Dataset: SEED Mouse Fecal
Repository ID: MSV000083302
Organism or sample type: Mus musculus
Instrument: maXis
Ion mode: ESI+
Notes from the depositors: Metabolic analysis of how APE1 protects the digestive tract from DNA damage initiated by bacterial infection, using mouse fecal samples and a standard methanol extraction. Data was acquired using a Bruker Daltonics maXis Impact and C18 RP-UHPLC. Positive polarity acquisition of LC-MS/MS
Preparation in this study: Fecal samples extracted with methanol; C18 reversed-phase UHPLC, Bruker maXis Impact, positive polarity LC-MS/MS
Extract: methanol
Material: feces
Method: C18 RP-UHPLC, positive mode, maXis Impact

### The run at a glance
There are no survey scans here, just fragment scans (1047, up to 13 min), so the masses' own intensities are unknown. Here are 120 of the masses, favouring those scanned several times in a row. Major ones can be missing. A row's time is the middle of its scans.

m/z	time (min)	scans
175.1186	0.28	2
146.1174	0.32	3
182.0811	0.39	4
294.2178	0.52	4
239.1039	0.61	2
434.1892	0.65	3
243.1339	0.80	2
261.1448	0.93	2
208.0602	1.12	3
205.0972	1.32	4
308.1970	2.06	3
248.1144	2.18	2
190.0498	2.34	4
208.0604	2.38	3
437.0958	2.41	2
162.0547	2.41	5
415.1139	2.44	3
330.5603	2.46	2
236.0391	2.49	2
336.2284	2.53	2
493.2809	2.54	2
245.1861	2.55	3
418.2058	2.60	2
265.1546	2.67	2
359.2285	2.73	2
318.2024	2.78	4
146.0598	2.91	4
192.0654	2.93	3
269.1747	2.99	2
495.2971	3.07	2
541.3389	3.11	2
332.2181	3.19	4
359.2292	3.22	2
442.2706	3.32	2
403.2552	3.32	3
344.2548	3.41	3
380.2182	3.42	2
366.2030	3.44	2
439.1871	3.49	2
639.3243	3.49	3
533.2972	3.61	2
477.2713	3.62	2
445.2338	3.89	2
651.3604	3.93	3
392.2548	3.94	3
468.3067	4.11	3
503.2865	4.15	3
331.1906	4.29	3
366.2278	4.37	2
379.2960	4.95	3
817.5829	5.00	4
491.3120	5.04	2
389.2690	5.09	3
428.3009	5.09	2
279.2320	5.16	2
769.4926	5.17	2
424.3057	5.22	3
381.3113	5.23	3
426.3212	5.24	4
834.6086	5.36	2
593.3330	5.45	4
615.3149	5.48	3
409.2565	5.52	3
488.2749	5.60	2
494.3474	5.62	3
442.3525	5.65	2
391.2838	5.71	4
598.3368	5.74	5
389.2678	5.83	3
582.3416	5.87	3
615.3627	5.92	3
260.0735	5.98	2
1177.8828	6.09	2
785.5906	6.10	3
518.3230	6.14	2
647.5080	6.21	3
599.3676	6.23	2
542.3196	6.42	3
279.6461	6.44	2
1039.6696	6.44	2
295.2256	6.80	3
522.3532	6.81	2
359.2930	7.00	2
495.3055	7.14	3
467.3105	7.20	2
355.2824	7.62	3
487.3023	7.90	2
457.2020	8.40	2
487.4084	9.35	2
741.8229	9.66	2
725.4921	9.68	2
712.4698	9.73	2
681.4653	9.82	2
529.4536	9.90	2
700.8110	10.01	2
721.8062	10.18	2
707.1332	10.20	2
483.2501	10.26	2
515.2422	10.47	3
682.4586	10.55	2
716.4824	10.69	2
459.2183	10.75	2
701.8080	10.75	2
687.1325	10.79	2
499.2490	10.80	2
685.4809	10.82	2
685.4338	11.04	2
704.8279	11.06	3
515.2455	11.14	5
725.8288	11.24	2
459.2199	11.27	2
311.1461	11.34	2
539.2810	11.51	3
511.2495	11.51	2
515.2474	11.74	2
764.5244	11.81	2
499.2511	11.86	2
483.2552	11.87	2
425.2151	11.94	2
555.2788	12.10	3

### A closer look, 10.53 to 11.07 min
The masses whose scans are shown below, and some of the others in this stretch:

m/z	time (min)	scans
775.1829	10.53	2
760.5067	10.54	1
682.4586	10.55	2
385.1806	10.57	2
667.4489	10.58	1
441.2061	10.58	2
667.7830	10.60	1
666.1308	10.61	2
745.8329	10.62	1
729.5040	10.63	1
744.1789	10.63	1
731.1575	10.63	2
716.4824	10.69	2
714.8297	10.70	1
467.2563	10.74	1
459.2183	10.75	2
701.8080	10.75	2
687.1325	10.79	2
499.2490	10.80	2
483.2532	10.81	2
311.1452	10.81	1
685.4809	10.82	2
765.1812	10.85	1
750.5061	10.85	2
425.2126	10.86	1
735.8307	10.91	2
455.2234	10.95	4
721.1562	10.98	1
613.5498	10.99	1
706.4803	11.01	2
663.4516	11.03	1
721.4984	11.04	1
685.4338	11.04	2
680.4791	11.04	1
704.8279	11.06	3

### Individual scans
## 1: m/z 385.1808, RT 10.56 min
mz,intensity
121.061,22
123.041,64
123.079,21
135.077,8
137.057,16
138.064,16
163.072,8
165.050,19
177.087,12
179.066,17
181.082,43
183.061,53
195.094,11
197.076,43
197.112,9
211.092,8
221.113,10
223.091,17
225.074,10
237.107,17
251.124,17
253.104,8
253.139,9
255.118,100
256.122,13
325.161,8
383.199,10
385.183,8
Ion formula probably C17H30NaO8+. (p = 0.60).
Annotated peaks: 121.061 = C6H10NaO+; 123.041 = C5H8NaO2+; 123.079 = C8H11O+; 135.077 = C7H12NaO+; 137.057 = C6H10NaO2+; 163.072 = C8H12NaO2+; 165.050 = C7H10NaO3+; 177.087 = C9H14NaO2+; 179.066 = C8H12NaO3+; 181.082 = C8H14NaO3+; 183.061 = C7H12NaO4+; 211.092 = C9H16NaO4+ (loss of C8H14O4); 221.113 = C11H18NaO3+ (loss of C6H12O5); 225.074 = C9H14NaO5+ (loss of C8H16O3); 237.107 = C11H18NaO4+ (loss of C6H12O4); 251.124 = C12H20NaO4+ (loss of C5H10O4); 253.104 = C11H18NaO5+ (loss of C6H12O3); 253.139 = C12H22NaO4+ (loss of C5H8O4); 255.118 = C11H20NaO5+ (loss of C6H10O3); 325.161 = C15H26NaO6+ (loss of C2H4O2); 385.183 = C17H30NaO8+ precursor

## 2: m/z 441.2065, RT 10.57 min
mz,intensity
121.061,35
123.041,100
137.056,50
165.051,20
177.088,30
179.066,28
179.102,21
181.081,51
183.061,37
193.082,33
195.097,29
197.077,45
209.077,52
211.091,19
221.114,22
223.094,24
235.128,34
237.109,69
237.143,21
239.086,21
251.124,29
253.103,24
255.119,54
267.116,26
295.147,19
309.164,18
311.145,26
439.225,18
Likely formula C20H34O9 ([M+Na]+, ion C20H34NaO9+). This scan alone may not settle the call. (p = 0.80).
Annotated peaks: 123.041 = C5H8NaO2+; 137.056 = C6H10NaO2+; 165.051 = C7H10NaO3+; 177.088 = C9H14NaO2+; 179.066 = C8H12NaO3+; 179.102 = C9H16NaO2+; 183.061 = C7H12NaO4+; 193.082 = C9H14NaO3+; 195.097 = C9H16NaO3+; 197.077 = C8H14NaO4+; 209.077 = C9H14NaO4+; 221.114 = C11H18NaO3+; 223.094 = C10H16NaO4+; 235.128 = C12H20NaO3+; 237.109 = C11H18NaO4+; 251.124 = C12H20NaO4+ (loss of C8H14O5); 253.103 = C11H18NaO5+ (loss of C9H16O4); 255.119 = C11H20NaO5+ (loss of C9H14O4); 309.164 = C15H26NaO5+ (loss of C5H8O4); 311.145 = C14H24NaO6+ (loss of C6H10O3)

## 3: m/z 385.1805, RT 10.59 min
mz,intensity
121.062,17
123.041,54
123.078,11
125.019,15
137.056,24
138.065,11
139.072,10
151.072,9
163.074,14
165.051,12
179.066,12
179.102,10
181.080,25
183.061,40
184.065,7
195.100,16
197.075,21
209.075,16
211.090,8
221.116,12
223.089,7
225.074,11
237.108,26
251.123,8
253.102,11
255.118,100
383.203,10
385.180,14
Ion formula probably C17H30NaO8+. (p = 0.60).
Annotated peaks: 121.062 = C6H10NaO+; 123.041 = C5H8NaO2+; 123.078 = C6H12NaO+; 125.019 = C4H6NaO3+; 137.056 = C6H10NaO2+; 139.072 = C6H12NaO2+; 151.072 = C7H12NaO2+; 163.074 = C10H11O2+; 165.051 = C7H10NaO3+; 179.066 = C8H12NaO3+; 183.061 = C7H12NaO4+; 221.116 = C11H18NaO3+ (loss of C6H12O5); 225.074 = C9H14NaO5+ (loss of C8H16O3); 237.108 = C11H18NaO4+ (loss of C6H12O4); 251.123 = C12H20NaO4+ (loss of C5H10O4); 253.102 = C11H18NaO5+ (loss of C6H12O3); 255.118 = C11H20NaO5+ (loss of C6H10O3); 385.180 = C17H30NaO8+ precursor

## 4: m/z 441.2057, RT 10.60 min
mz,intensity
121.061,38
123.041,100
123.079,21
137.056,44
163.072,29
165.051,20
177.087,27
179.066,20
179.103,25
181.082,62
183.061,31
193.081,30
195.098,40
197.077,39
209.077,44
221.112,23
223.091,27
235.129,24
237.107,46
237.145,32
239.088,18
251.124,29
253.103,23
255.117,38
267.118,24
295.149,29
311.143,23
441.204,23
Likely formula C20H34O9 ([M+Na]+, ion C20H34NaO9+). This scan alone may not settle the call. (p = 0.76).
Annotated peaks: 121.061 = C6H10NaO+; 123.041 = C5H8NaO2+; 123.079 = C8H11O+; 137.056 = C6H10NaO2+; 163.072 = C8H12NaO2+; 165.051 = C7H10NaO3+; 177.087 = C9H14NaO2+; 179.066 = C8H12NaO3+; 179.103 = C9H16NaO2+; 181.082 = C8H14NaO3+; 183.061 = C7H12NaO4+; 193.081 = C9H14NaO3+; 195.098 = C9H16NaO3+; 197.077 = C8H14NaO4+; 209.077 = C9H14NaO4+; 235.129 = C12H20NaO3+; 237.107 = C11H18NaO4+; 237.145 = C12H22NaO3+; 239.088 = C10H16NaO5+; 251.124 = C12H20NaO4+ (loss of C8H14O5); 253.103 = C11H18NaO5+ (loss of C9H16O4); 267.118 = C12H20NaO5+ (loss of C8H14O4); 295.149 = C14H24NaO5+ (loss of C6H10O4); 311.143 = C14H24NaO6+ (loss of C6H10O3); 441.204 = C20H34NaO9+ precursor

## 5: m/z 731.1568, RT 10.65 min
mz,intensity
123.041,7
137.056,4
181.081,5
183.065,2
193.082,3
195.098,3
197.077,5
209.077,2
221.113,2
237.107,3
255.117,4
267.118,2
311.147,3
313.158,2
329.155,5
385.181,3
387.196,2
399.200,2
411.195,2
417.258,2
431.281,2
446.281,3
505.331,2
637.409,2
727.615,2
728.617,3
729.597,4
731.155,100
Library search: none. Formula candidates: C32H31N2O18+ 0.08.

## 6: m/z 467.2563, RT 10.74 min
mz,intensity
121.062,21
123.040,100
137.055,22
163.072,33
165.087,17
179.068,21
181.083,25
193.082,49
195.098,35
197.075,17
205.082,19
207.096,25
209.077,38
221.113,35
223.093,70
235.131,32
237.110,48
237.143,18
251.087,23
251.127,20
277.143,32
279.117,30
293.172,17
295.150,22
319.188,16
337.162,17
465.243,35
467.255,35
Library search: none. Formula: undetermined.

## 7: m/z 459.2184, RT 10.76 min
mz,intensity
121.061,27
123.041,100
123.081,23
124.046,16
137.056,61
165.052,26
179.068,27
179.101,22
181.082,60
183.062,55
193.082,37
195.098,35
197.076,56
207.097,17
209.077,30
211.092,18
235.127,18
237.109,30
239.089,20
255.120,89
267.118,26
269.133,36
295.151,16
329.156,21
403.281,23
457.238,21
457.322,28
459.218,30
Likely magnesium adduct ion: MgC16H38N3O8Cl+. This scan alone may not settle the call. (p = 0.83)

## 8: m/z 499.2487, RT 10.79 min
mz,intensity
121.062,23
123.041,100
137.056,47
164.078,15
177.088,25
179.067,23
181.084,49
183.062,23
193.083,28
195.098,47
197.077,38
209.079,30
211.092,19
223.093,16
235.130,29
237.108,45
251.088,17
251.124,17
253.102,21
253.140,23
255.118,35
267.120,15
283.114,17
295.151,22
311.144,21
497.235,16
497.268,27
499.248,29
Ion formula probably C23H40NaO10+. This scan alone may not settle the call. (p = 0.70).
Annotated peaks: 121.062 = C6H10NaO+; 123.041 = C5H8NaO2+; 137.056 = C6H10NaO2+; 177.088 = C9H14NaO2+; 179.067 = C8H12NaO3+; 181.084 = C8H14NaO3+; 183.062 = C7H12NaO4+; 193.083 = C9H14NaO3+; 195.098 = C9H16NaO3+; 197.077 = C8H14NaO4+; 211.092 = C9H16NaO4+; 223.093 = C10H16NaO4+; 237.108 = C11H18NaO4+; 251.088 = C11H16NaO5+; 251.124 = C12H20NaO4+; 253.140 = C12H22NaO4+; 311.144 = C14H24NaO6+ (loss of C9H16O4); 499.248 = C23H40NaO10+ precursor

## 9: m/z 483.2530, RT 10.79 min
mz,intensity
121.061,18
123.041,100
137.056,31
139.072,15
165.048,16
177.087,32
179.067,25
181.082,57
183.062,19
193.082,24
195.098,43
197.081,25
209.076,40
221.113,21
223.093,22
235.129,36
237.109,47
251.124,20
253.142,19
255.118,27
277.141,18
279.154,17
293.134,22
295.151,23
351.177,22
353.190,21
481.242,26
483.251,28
Ion formula probably C23H40NaO9+. This scan alone may not settle the call. (p = 0.62).
Annotated peaks: 121.061 = C6H10NaO+; 123.041 = C5H8NaO2+; 137.056 = C6H10NaO2+; 139.072 = C6H12NaO2+; 177.087 = C9H14NaO2+; 179.067 = C8H12NaO3+; 181.082 = C8H14NaO3+; 183.062 = C7H12NaO4+; 193.082 = C9H14NaO3+; 195.098 = C9H16NaO3+; 197.081 = C10H13O4+; 221.113 = C11H18NaO3+; 223.093 = C10H16NaO4+; 235.129 = C12H20NaO3+; 237.109 = C11H18NaO4+; 251.124 = C12H20NaO4+; 277.141 = C14H22NaO4+; 279.154 = C14H24NaO4+; 293.134 = C14H22NaO5+ (loss of C9H18O4); 351.177 = C17H28NaO6+ (loss of C6H12O3); 353.190 = C17H30NaO6+ (loss of C6H10O3); 483.251 = C23H40NaO9+ precursor

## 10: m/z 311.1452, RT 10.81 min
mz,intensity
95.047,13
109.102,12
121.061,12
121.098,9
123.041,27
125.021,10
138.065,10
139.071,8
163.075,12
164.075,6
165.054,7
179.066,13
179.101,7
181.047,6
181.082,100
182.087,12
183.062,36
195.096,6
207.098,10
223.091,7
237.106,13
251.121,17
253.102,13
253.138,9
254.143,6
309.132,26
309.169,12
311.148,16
Ion formula probably C14H24NaO6+. The call may need more than this one scan. (p = 0.66).
Annotated peaks: 95.047 = C4H8NaO+; 109.102 = C8H13+; 121.061 = C6H10NaO+ (loss of C8H14O5); 123.041 = C5H8NaO2+ (loss of C9H16O4); 125.021 = C4H6NaO3+ (loss of C10H18O3); 163.075 = C10H11O2+; 165.054 = C9H9O3+; 181.047 = C7H10NaO4+ (loss of C7H14O2); 181.082 = C8H14NaO3+ (loss of C6H10O3); 183.062 = C7H12NaO4+ (loss of C7H12O2); 207.098 = C10H16NaO3+ (loss of C4H8O3); 253.102 = C11H18NaO5+ (loss of C3H6O); 253.138 = C12H22NaO4+ (loss of C2H2O2); 311.148 = C14H24NaO6+ precursor

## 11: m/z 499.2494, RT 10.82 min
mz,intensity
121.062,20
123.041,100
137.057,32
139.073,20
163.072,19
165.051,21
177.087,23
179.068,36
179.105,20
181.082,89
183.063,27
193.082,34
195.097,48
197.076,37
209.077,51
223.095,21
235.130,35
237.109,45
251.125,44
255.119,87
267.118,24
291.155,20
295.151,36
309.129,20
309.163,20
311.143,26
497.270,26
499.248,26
Ion formula probably C23H40NaO10+. This scan alone may not settle the call. (p = 0.72).
Annotated peaks: 121.062 = C6H10NaO+; 123.041 = C5H8NaO2+; 137.057 = C6H10NaO2+; 139.073 = C6H12NaO2+; 163.072 = C8H12NaO2+; 165.051 = C7H10NaO3+; 177.087 = C9H14NaO2+; 179.068 = C8H12NaO3+; 181.082 = C8H14NaO3+; 183.063 = C7H12NaO4+; 193.082 = C9H14NaO3+; 195.097 = C9H16NaO3+; 209.077 = C9H14NaO4+; 235.130 = C12H20NaO3+; 237.109 = C11H18NaO4+; 255.119 = C11H20NaO5+; 291.155 = C15H24NaO4+; 309.129 = C14H22NaO6+ (loss of C9H18O4); 311.143 = C14H24NaO6+ (loss of C9H16O4); 499.248 = C23H40NaO10+ precursor

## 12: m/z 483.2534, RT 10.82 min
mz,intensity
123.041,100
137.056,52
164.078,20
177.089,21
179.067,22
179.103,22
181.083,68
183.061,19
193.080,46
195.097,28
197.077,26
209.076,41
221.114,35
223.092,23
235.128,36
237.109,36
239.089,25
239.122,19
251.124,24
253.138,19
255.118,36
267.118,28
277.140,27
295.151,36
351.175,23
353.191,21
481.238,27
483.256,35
Ion formula probably C23H40NaO9+. This scan alone may not settle the call. (p = 0.68).
Annotated peaks: 123.041 = C5H8NaO2+; 137.056 = C6H10NaO2+; 179.067 = C8H12NaO3+; 179.103 = C9H16NaO2+; 181.083 = C8H14NaO3+; 183.061 = C7H12NaO4+; 195.097 = C9H16NaO3+; 197.077 = C8H14NaO4+; 221.114 = C11H18NaO3+; 223.092 = C10H16NaO4+; 235.128 = C12H20NaO3+; 237.109 = C11H18NaO4+; 251.124 = C12H20NaO4+; 267.118 = C12H20NaO5+; 277.140 = C14H22NaO4+; 351.175 = C17H28NaO6+ (loss of C6H12O3); 353.191 = C17H30NaO6+ (loss of C6H10O3); 483.256 = C23H40NaO9+ precursor

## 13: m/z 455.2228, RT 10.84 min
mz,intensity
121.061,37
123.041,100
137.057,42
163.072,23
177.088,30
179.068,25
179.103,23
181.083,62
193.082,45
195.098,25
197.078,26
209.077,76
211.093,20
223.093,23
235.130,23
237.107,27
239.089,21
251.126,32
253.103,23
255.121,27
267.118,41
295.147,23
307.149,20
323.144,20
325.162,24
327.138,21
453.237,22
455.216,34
Likely formula C21H36O9 ([M+Na]+, ion C21H36NaO9+). This scan alone may not settle the call. (p = 0.75).
Annotated peaks: 121.061 = C6H10NaO+; 123.041 = C5H8NaO2+; 137.057 = C6H10NaO2+; 163.072 = C8H12NaO2+; 177.088 = C9H14NaO2+; 179.068 = C8H12NaO3+; 179.103 = C9H16NaO2+; 181.083 = C8H14NaO3+; 193.082 = C9H14NaO3+; 195.098 = C9H16NaO3+; 197.078 = C8H14NaO4+; 209.077 = C9H14NaO4+; 211.093 = C9H16NaO4+; 223.093 = C10H16NaO4+; 235.130 = C12H20NaO3+; 237.107 = C11H18NaO4+; 253.103 = C11H18NaO5+; 267.118 = C12H20NaO5+ (loss of C9H16O4); 307.149 = C15H24NaO5+ (loss of C6H12O4); 323.144 = C15H24NaO6+ (loss of C6H12O3); 327.138 = C14H24NaO7+ (loss of C7H12O2)

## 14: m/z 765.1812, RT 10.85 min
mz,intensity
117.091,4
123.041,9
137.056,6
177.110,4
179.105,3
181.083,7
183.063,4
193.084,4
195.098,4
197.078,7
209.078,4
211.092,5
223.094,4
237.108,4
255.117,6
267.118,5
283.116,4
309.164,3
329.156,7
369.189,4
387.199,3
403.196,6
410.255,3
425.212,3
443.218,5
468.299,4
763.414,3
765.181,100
Ion formula probably C32H38NaO20+. This scan alone may not settle the call. (p = 0.78).
Annotated peaks: 117.091 = C6H13O2+; 123.041 = C5H8NaO2+; 137.056 = C6H10NaO2+; 181.083 = C8H14NaO3+; 193.084 = C9H14NaO3+; 195.098 = C9H16NaO3+; 197.078 = C8H14NaO4+; 209.078 = C9H14NaO4+; 211.092 = C9H16NaO4+; 237.108 = C11H18NaO4+; 765.181 = C32H38NaO20+ precursor

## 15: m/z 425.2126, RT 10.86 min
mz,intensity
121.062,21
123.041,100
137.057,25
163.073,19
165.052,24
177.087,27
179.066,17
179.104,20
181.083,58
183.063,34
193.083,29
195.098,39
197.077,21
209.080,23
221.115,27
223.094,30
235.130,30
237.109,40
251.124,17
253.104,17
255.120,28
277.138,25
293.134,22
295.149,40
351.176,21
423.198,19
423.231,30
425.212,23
Likely formula C20H34O8 ([M+Na]+, ion C20H34NaO8+). (p = 0.90).
Annotated peaks: 121.062 = C6H10NaO+; 123.041 = C5H8NaO2+; 137.057 = C6H10NaO2+; 163.073 = C8H12NaO2+; 165.052 = C7H10NaO3+; 177.087 = C9H14NaO2+; 179.066 = C8H12NaO3+; 179.104 = C9H16NaO2+; 181.083 = C8H14NaO3+; 183.063 = C7H12NaO4+; 193.083 = C9H14NaO3+; 195.098 = C9H16NaO3+; 197.077 = C8H14NaO4+; 209.080 = C11H13O4+; 237.109 = C11H18NaO4+ (loss of C9H16O4); 251.124 = C12H20NaO4+ (loss of C8H14O4); 253.104 = C11H18NaO5+ (loss of C9H16O3); 277.138 = C14H22NaO4+ (loss of C6H12O4); 293.134 = C14H22NaO5+ (loss of C6H12O3); 295.149 = C14H24NaO5+ (loss of C6H10O3); 425.212 = C20H34NaO8+ precursor

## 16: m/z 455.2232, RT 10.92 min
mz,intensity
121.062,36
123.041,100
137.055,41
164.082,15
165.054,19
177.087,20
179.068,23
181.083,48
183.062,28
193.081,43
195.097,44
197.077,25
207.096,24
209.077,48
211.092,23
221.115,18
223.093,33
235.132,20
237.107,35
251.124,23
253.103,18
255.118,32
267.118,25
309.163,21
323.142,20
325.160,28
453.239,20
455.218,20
Likely formula C21H36O9 ([M+Na]+, ion C21H36NaO9+). This scan alone may not settle the call. (p = 0.76).
Annotated peaks: 121.062 = C6H10NaO+; 123.041 = C5H8NaO2+; 165.054 = C9H9O3+; 177.087 = C9H14NaO2+; 179.068 = C8H12NaO3+; 181.083 = C8H14NaO3+; 183.062 = C7H12NaO4+; 195.097 = C9H16NaO3+; 197.077 = C8H14NaO4+; 209.077 = C9H14NaO4+; 211.092 = C9H16NaO4+; 223.093 = C10H16NaO4+; 235.132 = C14H19O3+; 237.107 = C11H18NaO4+; 251.124 = C12H20NaO4+; 253.103 = C11H18NaO5+; 255.118 = C11H20NaO5+; 267.118 = C12H20NaO5+ (loss of C9H16O4); 325.160 = C15H26NaO6+ (loss of C6H10O3)

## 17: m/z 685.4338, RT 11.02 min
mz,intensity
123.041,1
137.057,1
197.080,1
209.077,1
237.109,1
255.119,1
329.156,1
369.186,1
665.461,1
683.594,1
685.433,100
Composition C42H63NaO4P+; not identified further. Another ion of the same compound would help confirm this.

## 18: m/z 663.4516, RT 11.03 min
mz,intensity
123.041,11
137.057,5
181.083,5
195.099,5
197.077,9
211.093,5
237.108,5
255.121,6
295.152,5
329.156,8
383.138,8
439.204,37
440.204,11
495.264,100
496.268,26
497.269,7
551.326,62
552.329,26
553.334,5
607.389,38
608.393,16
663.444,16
Likely Tris(2,4-di-tert-butylphenyl)phosphate, CC(C)(C)c1ccc(OP(=O)(Oc2ccc(C(C)(C)C)cc2C(C)(C)C)Oc2ccc(C(C)(C)C)cc2C(C)(C)C)c(C(C)(C)C)c1 (C42H63O4P, [M+H]+). (p = 0.81). Class: Organic phosphoric acids and derivatives.
Annotated peaks: 383.138 = C22H24O4P+; 439.204 = C26H32O4P+; 495.264 = C30H40O4P+ (loss of C12H24); 551.326 = C34H48O4P+ (loss of C8H16); 607.389 = C38H56O4P+ (loss of C4H8)
Chance of each structure for C42H63O4P [M+H]+: Tris(2,4-di-tert-butylphenyl)phosphate, CC(C)(C)c1ccc(OP(=O)(Oc2ccc(C(C)(C)C)cc2C(C)(C)C)Oc2ccc(C(C)(C)C)cc2C(C)(C)C)c(C(C)(C)C)c1, p=0.81; none of these, p=0.19

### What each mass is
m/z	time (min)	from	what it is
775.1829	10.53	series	likely a PEG-type polymer or detergent, in a series with steps of C2H4O
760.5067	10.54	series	likely a PEG-type polymer or detergent, in a series with steps of C2H4O
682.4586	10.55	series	likely a PEG-type polymer or detergent, in a series with steps of C2H4O
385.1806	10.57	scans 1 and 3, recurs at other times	tentatively C17H30NaO8+ (perhaps background, or a peak's tail)
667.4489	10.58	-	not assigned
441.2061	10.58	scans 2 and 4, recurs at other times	probably C20H34O9 [M+Na]+ (perhaps background, or a peak's tail)
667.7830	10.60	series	likely a PEG-type polymer or detergent, in a series with steps of C2H4O
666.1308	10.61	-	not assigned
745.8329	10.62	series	likely a PEG-type polymer or detergent, in a series with steps of C2H4O
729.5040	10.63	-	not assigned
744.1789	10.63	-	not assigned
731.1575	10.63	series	likely a PEG-type polymer or detergent, in a series with steps of C2H4O
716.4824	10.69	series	likely a PEG-type polymer or detergent, in a series with steps of C2H4O
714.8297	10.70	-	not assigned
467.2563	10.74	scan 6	not assigned
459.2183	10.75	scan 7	probably a magnesium adduct ion
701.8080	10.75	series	likely a PEG-type polymer or detergent, in a series with steps of C2H4O
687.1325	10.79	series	likely a PEG-type polymer or detergent, in a series with steps of C2H4O
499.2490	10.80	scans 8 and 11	tentatively C23H40NaO10+
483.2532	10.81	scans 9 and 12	tentatively C23H40NaO9+
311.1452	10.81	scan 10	tentatively C14H24NaO6+
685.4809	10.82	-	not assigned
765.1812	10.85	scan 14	tentatively C32H38NaO20+, in a PEG-type series, so probably a contaminant
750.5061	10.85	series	likely a PEG-type polymer or detergent, in a series with steps of C2H4O
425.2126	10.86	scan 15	probably C20H34O8 [M+Na]+
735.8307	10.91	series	likely a PEG-type polymer or detergent, in a series with steps of C2H4O
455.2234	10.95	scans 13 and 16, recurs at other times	probably C21H36O9 [M+Na]+ (perhaps background, or a peak's tail)
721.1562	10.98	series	likely a PEG-type polymer or detergent, in a series with steps of C2H4O
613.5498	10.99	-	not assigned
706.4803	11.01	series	likely a PEG-type polymer or detergent, in a series with steps of C2H4O
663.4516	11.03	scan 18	likely Tris(2,4-di-tert-butylphenyl)phosphate, C42H63O4P [M+H]+, usually a lab contaminant
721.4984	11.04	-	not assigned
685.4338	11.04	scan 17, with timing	probably [M+Na]+ of the molecule that gives 663.4516 (likely Tris(2,4-di-tert-butylphenyl)phosphate), usually a lab contaminant
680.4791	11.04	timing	probably [M+NH4]+ of the molecule that gives 663.4516 (likely Tris(2,4-di-tert-butylphenyl)phosphate), usually a lab contaminant
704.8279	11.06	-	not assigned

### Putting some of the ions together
- At 11.03 min, 3 masses probably come from one molecule, likely Tris(2,4-di-tert-butylphenyl)phosphate (C42H63O4P), usually a lab contaminant: 663.4516 [M+H]+, 685.4338 [M+Na]+ and 680.4791 [M+NH4]+.